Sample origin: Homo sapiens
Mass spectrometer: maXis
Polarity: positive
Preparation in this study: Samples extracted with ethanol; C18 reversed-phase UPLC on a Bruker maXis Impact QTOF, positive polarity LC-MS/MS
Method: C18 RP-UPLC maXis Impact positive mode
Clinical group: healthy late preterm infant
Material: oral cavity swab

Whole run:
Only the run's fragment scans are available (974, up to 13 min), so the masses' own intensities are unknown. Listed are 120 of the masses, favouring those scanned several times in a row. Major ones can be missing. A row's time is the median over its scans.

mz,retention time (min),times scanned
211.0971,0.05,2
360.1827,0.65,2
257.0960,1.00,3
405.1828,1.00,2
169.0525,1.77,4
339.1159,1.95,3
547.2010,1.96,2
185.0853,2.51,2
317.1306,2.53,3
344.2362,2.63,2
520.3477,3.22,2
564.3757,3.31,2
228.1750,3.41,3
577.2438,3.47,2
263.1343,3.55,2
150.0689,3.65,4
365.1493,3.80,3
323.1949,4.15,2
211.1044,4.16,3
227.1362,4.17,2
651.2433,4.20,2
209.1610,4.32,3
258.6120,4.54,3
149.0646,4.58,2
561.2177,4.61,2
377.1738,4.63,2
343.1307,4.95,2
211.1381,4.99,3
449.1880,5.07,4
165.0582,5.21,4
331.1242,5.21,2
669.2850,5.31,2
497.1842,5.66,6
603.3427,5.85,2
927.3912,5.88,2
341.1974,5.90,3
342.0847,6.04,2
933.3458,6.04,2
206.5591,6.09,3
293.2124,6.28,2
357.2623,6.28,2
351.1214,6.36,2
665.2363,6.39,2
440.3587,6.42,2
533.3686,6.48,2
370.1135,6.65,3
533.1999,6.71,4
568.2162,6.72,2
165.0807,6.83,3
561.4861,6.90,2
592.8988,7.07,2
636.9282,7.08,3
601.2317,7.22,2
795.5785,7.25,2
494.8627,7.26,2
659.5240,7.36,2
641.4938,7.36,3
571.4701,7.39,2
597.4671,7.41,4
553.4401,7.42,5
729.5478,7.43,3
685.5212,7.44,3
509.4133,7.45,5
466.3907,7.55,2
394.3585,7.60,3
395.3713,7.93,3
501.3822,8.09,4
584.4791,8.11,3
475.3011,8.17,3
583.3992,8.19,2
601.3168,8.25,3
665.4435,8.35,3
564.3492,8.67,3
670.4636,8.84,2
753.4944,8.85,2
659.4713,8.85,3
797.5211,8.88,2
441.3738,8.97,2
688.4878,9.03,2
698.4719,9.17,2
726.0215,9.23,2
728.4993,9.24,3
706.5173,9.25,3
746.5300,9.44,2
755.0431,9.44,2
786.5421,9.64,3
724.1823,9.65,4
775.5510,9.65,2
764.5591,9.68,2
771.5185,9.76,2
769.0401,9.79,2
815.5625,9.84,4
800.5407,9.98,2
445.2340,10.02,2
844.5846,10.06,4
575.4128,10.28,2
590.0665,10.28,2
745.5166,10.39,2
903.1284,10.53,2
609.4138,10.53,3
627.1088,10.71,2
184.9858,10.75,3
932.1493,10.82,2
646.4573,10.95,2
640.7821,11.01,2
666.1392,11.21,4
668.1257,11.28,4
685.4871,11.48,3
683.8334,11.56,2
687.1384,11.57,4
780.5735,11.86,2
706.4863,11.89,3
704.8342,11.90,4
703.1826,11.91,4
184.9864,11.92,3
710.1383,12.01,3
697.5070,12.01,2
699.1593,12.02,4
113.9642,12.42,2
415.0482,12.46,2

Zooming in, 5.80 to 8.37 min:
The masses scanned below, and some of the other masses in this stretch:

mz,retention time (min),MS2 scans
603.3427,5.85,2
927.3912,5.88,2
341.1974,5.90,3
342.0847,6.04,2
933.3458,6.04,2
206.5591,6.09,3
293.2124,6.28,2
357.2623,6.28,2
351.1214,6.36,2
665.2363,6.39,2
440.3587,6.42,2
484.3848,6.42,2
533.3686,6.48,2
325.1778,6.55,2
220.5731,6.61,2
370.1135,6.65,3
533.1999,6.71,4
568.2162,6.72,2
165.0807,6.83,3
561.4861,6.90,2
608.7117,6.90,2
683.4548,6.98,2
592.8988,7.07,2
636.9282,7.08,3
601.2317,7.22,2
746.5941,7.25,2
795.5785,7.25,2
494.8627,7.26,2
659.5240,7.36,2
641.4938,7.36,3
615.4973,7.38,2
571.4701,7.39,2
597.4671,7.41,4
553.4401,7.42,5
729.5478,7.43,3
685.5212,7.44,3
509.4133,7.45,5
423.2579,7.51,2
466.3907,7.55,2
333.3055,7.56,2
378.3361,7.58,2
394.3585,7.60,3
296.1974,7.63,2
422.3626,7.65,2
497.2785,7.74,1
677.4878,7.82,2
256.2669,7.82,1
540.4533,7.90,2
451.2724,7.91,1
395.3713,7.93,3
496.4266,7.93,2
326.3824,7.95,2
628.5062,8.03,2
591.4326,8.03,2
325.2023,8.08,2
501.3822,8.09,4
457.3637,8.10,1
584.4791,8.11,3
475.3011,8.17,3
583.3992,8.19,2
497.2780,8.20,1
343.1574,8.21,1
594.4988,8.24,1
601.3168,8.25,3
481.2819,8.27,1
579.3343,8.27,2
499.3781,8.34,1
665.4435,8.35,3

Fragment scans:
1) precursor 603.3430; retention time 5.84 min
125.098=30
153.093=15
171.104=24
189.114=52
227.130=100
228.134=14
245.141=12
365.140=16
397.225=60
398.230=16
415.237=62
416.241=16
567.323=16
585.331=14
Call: Best ion formula, uncertain: C30H51O12+.

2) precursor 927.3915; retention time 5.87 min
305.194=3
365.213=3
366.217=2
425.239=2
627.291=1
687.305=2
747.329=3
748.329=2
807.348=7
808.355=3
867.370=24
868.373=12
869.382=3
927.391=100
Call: Precursor loses C2H4O2 to 867.370, C6H12O6 to 747.329.

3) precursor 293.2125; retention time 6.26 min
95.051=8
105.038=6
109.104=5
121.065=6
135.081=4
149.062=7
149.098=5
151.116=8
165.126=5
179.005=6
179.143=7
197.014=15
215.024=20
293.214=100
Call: Composition C18H29O3+; not identified further. This scan alone may not settle the call. Confidence 0.97.
Chance of each structure for C18H28O3 [M+H]+: FA 18:4+1O, CCC=CCC1C(=O)C=CC1CCCCCCCC(=O)O (0.06); 8-[5-[(E)-hex-1-enyl]furan-2-yl]octanoic acid, CCCCC=Cc1ccc(CCCCCCCC(=O)O)o1 (0.05); none of these (0.89)

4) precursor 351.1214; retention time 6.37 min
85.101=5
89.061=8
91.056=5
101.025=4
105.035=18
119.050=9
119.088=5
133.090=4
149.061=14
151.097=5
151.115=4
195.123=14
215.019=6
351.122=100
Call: Best ion formula, uncertain: C21H19O5+. This scan alone may not settle the call. Confidence 0.88.

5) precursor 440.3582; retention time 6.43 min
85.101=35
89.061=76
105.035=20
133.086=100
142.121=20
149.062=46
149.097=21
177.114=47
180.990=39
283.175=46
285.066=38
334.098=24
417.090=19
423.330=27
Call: Best ion formula, uncertain: C22H50NO7+. Confidence 0.75.

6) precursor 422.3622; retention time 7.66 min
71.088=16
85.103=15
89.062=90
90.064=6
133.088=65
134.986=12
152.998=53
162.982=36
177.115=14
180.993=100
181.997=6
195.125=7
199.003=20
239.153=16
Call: By mass alone: 89.062 C4H9O2+, 85.103 C6H13+. Possible markers: 89.062 (polyethylene glycol unit).

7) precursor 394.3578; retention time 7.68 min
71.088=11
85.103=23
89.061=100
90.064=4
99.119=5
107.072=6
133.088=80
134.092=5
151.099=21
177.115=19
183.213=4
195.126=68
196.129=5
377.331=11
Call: Tentatively 2-[2-[2-(2-tridecoxyethoxy)ethoxy]ethoxy]ethanol, CCCCCCCCCCCCCOCCOCCOCCOCCO or a related isomer (C21H44O5, [M+NH4]+). This scan alone may not settle the call. Confidence 0.53.

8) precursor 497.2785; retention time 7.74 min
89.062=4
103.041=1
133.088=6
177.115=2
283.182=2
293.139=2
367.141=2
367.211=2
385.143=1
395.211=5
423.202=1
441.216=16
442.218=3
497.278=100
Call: Best ion formula, uncertain: C24H42NaO9+. This scan alone may not settle the call.

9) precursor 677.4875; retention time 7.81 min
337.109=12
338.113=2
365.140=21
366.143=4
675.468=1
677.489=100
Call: Best ion formula, uncertain: C34H70NaO11+. Another ion of the same compound would help confirm this.

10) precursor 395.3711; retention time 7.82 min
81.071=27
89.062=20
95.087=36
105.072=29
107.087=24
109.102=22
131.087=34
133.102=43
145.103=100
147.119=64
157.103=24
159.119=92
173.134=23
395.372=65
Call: C29H47+; most likely C29H50O2 as [M+H-2H2O]+. No structure assigned. Confidence 0.90. Likely class: Steroids and steroid derivatives.

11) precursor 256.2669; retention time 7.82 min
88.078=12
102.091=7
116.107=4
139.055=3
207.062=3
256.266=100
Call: C16H34NO+; most likely C16H33NO as [M+H]+. No structure assigned. This scan alone may not settle the call. Confidence 0.82.
Chance of each structure for C16H33NO [M+H]+: Palmitamide, CCCCCCCCCCCCCCCC(N)=O (0.33); N-tetradecylacetamide, CCCCCCCCCCCCCCNC(C)=O (0.03); none of these (0.64)

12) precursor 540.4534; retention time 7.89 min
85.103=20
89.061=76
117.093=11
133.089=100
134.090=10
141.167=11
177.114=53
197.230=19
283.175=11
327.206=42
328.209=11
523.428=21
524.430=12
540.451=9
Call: Best ion formula, uncertain: C28H62NO8+. This scan alone may not settle the call. Confidence 0.60.

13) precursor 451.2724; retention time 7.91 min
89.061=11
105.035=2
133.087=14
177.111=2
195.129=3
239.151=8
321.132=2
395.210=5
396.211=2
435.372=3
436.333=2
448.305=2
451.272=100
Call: Best ion formula, uncertain: C23H40NaO7+. Another ion of the same compound would help confirm this. Confidence 0.63.

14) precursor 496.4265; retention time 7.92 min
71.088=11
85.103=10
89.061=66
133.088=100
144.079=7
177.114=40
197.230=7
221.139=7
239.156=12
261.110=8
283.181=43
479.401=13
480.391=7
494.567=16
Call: C26H58NO7+; most likely C26H54O7 as [M+NH4]+. No structure assigned. Confidence 0.87.

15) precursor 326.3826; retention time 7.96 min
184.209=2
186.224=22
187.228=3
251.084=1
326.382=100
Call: Tentatively Didecyl-dimethylammonium, CCCCCCCCCC[N+](C)(C)CCCCCCCCCC or a related isomer (C22H48N, [M]+). This scan alone may not settle the call. Confidence 0.63.

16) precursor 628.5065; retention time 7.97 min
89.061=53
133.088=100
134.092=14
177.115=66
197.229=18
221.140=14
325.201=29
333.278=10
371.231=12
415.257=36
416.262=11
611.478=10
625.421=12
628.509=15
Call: Best ion formula, uncertain: C32H70NO10+. This scan alone may not settle the call. Confidence 0.72.

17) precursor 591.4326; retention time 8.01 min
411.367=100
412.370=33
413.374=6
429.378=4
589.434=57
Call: C35H59O7+; most likely C35H58O7 as [M+H]+. No structure assigned. This scan alone may not settle the call. Confidence 0.77.
Chance of each structure for C35H58O7 [M+H]+: CCC(CCC(C)C1CCC2C3C(=O)C=C4CC(OC5OC(CO)C(O)C(O)C5O)CCC4(C)C3CCC12C)C(C)C (0.34); none of these (0.66)

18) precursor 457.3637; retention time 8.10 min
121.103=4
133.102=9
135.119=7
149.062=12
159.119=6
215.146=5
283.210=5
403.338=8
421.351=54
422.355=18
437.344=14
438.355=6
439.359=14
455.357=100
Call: Tentative formulas, best first: C30H49O3+ 0.11. By mass alone: 135.119 C10H15+.

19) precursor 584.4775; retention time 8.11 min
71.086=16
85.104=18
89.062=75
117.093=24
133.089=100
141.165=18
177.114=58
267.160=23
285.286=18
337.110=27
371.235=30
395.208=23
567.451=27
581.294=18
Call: Best ion formula, uncertain: C30H66NO9+. This scan alone may not settle the call. Confidence 0.69.

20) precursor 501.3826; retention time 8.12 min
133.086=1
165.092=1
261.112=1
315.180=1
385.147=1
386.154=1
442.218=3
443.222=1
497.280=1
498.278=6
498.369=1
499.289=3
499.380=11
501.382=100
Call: Best ion formula, uncertain: C26H54NaO7+. Another ion of the same compound would help confirm this.

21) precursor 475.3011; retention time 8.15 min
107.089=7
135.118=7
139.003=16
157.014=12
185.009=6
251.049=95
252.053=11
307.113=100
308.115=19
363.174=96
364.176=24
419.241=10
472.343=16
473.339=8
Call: C28H44O4P+; most likely C28H43O4P as [M+H]+. No structure assigned.

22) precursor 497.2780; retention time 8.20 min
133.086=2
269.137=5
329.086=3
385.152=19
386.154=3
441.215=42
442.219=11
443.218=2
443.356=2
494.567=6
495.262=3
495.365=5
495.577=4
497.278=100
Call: [M+Na]+ of C28H43O4P; best candidate, uncertain: bis(2,4-ditert-butylphenyl) hydrogen phosphate, CC(C)(C)c1ccc(OP(=O)(O)Oc2ccc(C(C)(C)C)cc2C(C)(C)C)c(C(C)(C)C)c1. Another ion of the same compound would help confirm this. Confidence 0.52.

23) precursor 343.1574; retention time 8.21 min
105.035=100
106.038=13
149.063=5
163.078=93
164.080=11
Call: Composition C20H23O5+; not identified further. This scan alone may not settle the call. Much of the strong signal is not assigned to this ion.

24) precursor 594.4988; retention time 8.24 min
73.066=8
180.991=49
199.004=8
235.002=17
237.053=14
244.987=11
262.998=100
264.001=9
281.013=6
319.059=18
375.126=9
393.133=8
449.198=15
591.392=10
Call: Best ion formula, uncertain: C32H68NO8+. This scan alone may not settle the call.

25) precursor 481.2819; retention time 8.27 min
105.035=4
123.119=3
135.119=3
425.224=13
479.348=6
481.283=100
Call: Best ion formula, uncertain: C32H37N2O2+. This scan alone may not settle the call. Confidence 0.71.
Chance of each structure for C32H36N2O2 [M+H]+: 4-[4-(4-butoxyanilino)phenyl]-N-(4-butoxyphenyl)aniline, CCCCOc1ccc(Nc2ccc(-c3ccc(Nc4ccc(OCCCC)cc4)cc3)cc2)cc1 (0.06); CCCCn1c2cc3c(=O)c4c(C)cc(C)cc4n(CCCC)c3cc2c(=O)c2c(C)cc(C)cc21 (0.05); 2,5,9-tributyl-12H-quinolino[2,3-b]acridine-7,14-dione, CCCCc1ccc2[nH]c3cc4c(=O)c5cc(CCCC)ccc5n(CCCC)c4cc3c(=O)c2c1 (0.03); none of these (0.86)

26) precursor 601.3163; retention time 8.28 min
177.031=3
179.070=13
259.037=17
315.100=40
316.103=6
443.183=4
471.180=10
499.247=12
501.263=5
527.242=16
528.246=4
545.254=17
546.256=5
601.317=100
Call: C28H51NaO10P+; most likely C28H51O10P as [M+Na]+. No structure assigned. This scan alone may not settle the call. Confidence 0.78.

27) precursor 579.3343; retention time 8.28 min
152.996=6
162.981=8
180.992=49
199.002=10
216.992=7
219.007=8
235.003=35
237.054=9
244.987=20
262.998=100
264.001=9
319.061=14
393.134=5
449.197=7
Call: Elutes with scan 26, and the two masses fit one molecule, C28H51O10P, as [M+Na]+ there and [M+H]+ here. So this ion is probably C28H52O10P+.

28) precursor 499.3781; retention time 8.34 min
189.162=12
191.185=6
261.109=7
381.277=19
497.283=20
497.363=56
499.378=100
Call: Best ion formula, uncertain: C32H51O4+. This scan alone may not settle the call.

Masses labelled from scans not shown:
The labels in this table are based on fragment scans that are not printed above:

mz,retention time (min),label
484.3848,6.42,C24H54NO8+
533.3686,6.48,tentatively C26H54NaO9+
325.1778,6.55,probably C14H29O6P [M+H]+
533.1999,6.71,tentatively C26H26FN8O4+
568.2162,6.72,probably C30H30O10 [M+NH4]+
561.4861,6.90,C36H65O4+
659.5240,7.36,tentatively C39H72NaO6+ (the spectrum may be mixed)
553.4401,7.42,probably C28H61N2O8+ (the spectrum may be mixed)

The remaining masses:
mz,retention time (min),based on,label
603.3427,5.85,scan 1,tentatively C30H51O12+
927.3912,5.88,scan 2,unassigned
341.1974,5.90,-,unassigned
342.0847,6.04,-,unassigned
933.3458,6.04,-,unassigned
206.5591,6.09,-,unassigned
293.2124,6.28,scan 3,probably C18H29O3+
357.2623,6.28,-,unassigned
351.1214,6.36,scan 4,tentatively C21H19O5+
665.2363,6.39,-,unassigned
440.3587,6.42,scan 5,tentatively C22H50NO7+
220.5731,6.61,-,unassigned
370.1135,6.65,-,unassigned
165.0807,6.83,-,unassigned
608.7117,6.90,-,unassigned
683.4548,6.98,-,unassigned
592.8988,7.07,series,"likely an ethoxylated polymer, in a series 44.026 Da apart in neutral mass"
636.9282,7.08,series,"likely an ethoxylated polymer, in a series 44.026 Da apart in neutral mass"
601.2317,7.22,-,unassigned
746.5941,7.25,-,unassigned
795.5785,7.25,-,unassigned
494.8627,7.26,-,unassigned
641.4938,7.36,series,"likely an ethoxylated polymer, in a series 44.026 Da apart in neutral mass"
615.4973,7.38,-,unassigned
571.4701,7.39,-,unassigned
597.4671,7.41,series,"likely an ethoxylated polymer, in a series 44.026 Da apart in neutral mass"
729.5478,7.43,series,"likely an ethoxylated polymer, in a series 44.026 Da apart in neutral mass"
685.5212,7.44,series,"likely an ethoxylated polymer, in a series 44.026 Da apart in neutral mass"
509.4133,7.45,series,"likely an ethoxylated polymer, in a series 44.026 Da apart in neutral mass"
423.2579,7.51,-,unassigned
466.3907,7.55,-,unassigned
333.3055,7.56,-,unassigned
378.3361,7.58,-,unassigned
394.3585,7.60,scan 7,"tentatively 2-[2-[2-(2-tridecoxyethoxy)ethoxy]ethoxy]ethanol or an isomer, C21H44O5 [M+NH4]+, usually a lab contaminant"
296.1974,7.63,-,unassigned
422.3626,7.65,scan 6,unassigned
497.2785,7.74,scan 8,tentatively C24H42NaO9+
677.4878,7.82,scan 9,tentatively C34H70NaO11+
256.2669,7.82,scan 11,probably C16H33NO [M+H]+
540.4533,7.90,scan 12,tentatively C28H62NO8+
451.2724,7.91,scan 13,tentatively C23H40NaO7+
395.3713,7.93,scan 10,probably C29H50O2 [M+H-2H2O]+
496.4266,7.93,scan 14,probably C26H54O7 [M+NH4]+
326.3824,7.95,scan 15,"tentatively Didecyl-dimethylammonium or an isomer, C22H48N [M]+, usually a lab contaminant"
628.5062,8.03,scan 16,tentatively C32H70NO10+
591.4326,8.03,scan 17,probably C35H58O7 [M+H]+
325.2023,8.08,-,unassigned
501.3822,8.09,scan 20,tentatively C26H54NaO7+
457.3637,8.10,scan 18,unassigned
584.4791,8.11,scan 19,tentatively C30H66NO9+
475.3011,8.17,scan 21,probably C28H43O4P [M+H]+
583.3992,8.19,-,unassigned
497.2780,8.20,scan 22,"tentatively bis(2,4-ditert-butylphenyl) hydrogen phosphate, C28H43O4P [M+Na]+, usually a lab contaminant"
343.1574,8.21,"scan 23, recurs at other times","probably C20H23O5+ (the spectrum may be mixed) (perhaps background, or a peak's tail)"
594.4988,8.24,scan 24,tentatively C32H68NO8+
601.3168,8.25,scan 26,probably C28H51O10P [M+Na]+
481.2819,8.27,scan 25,tentatively C32H37N2O2+
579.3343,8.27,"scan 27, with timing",probably [M+H]+ of the molecule that gives 601.3168 (C28H51O10P)
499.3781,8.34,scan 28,tentatively C32H51O4+
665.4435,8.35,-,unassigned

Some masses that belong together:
- At 8.25 min, 2 masses probably come from one molecule, C28H51O10P: 601.3168 [M+Na]+ and 579.3343 [M+H]+.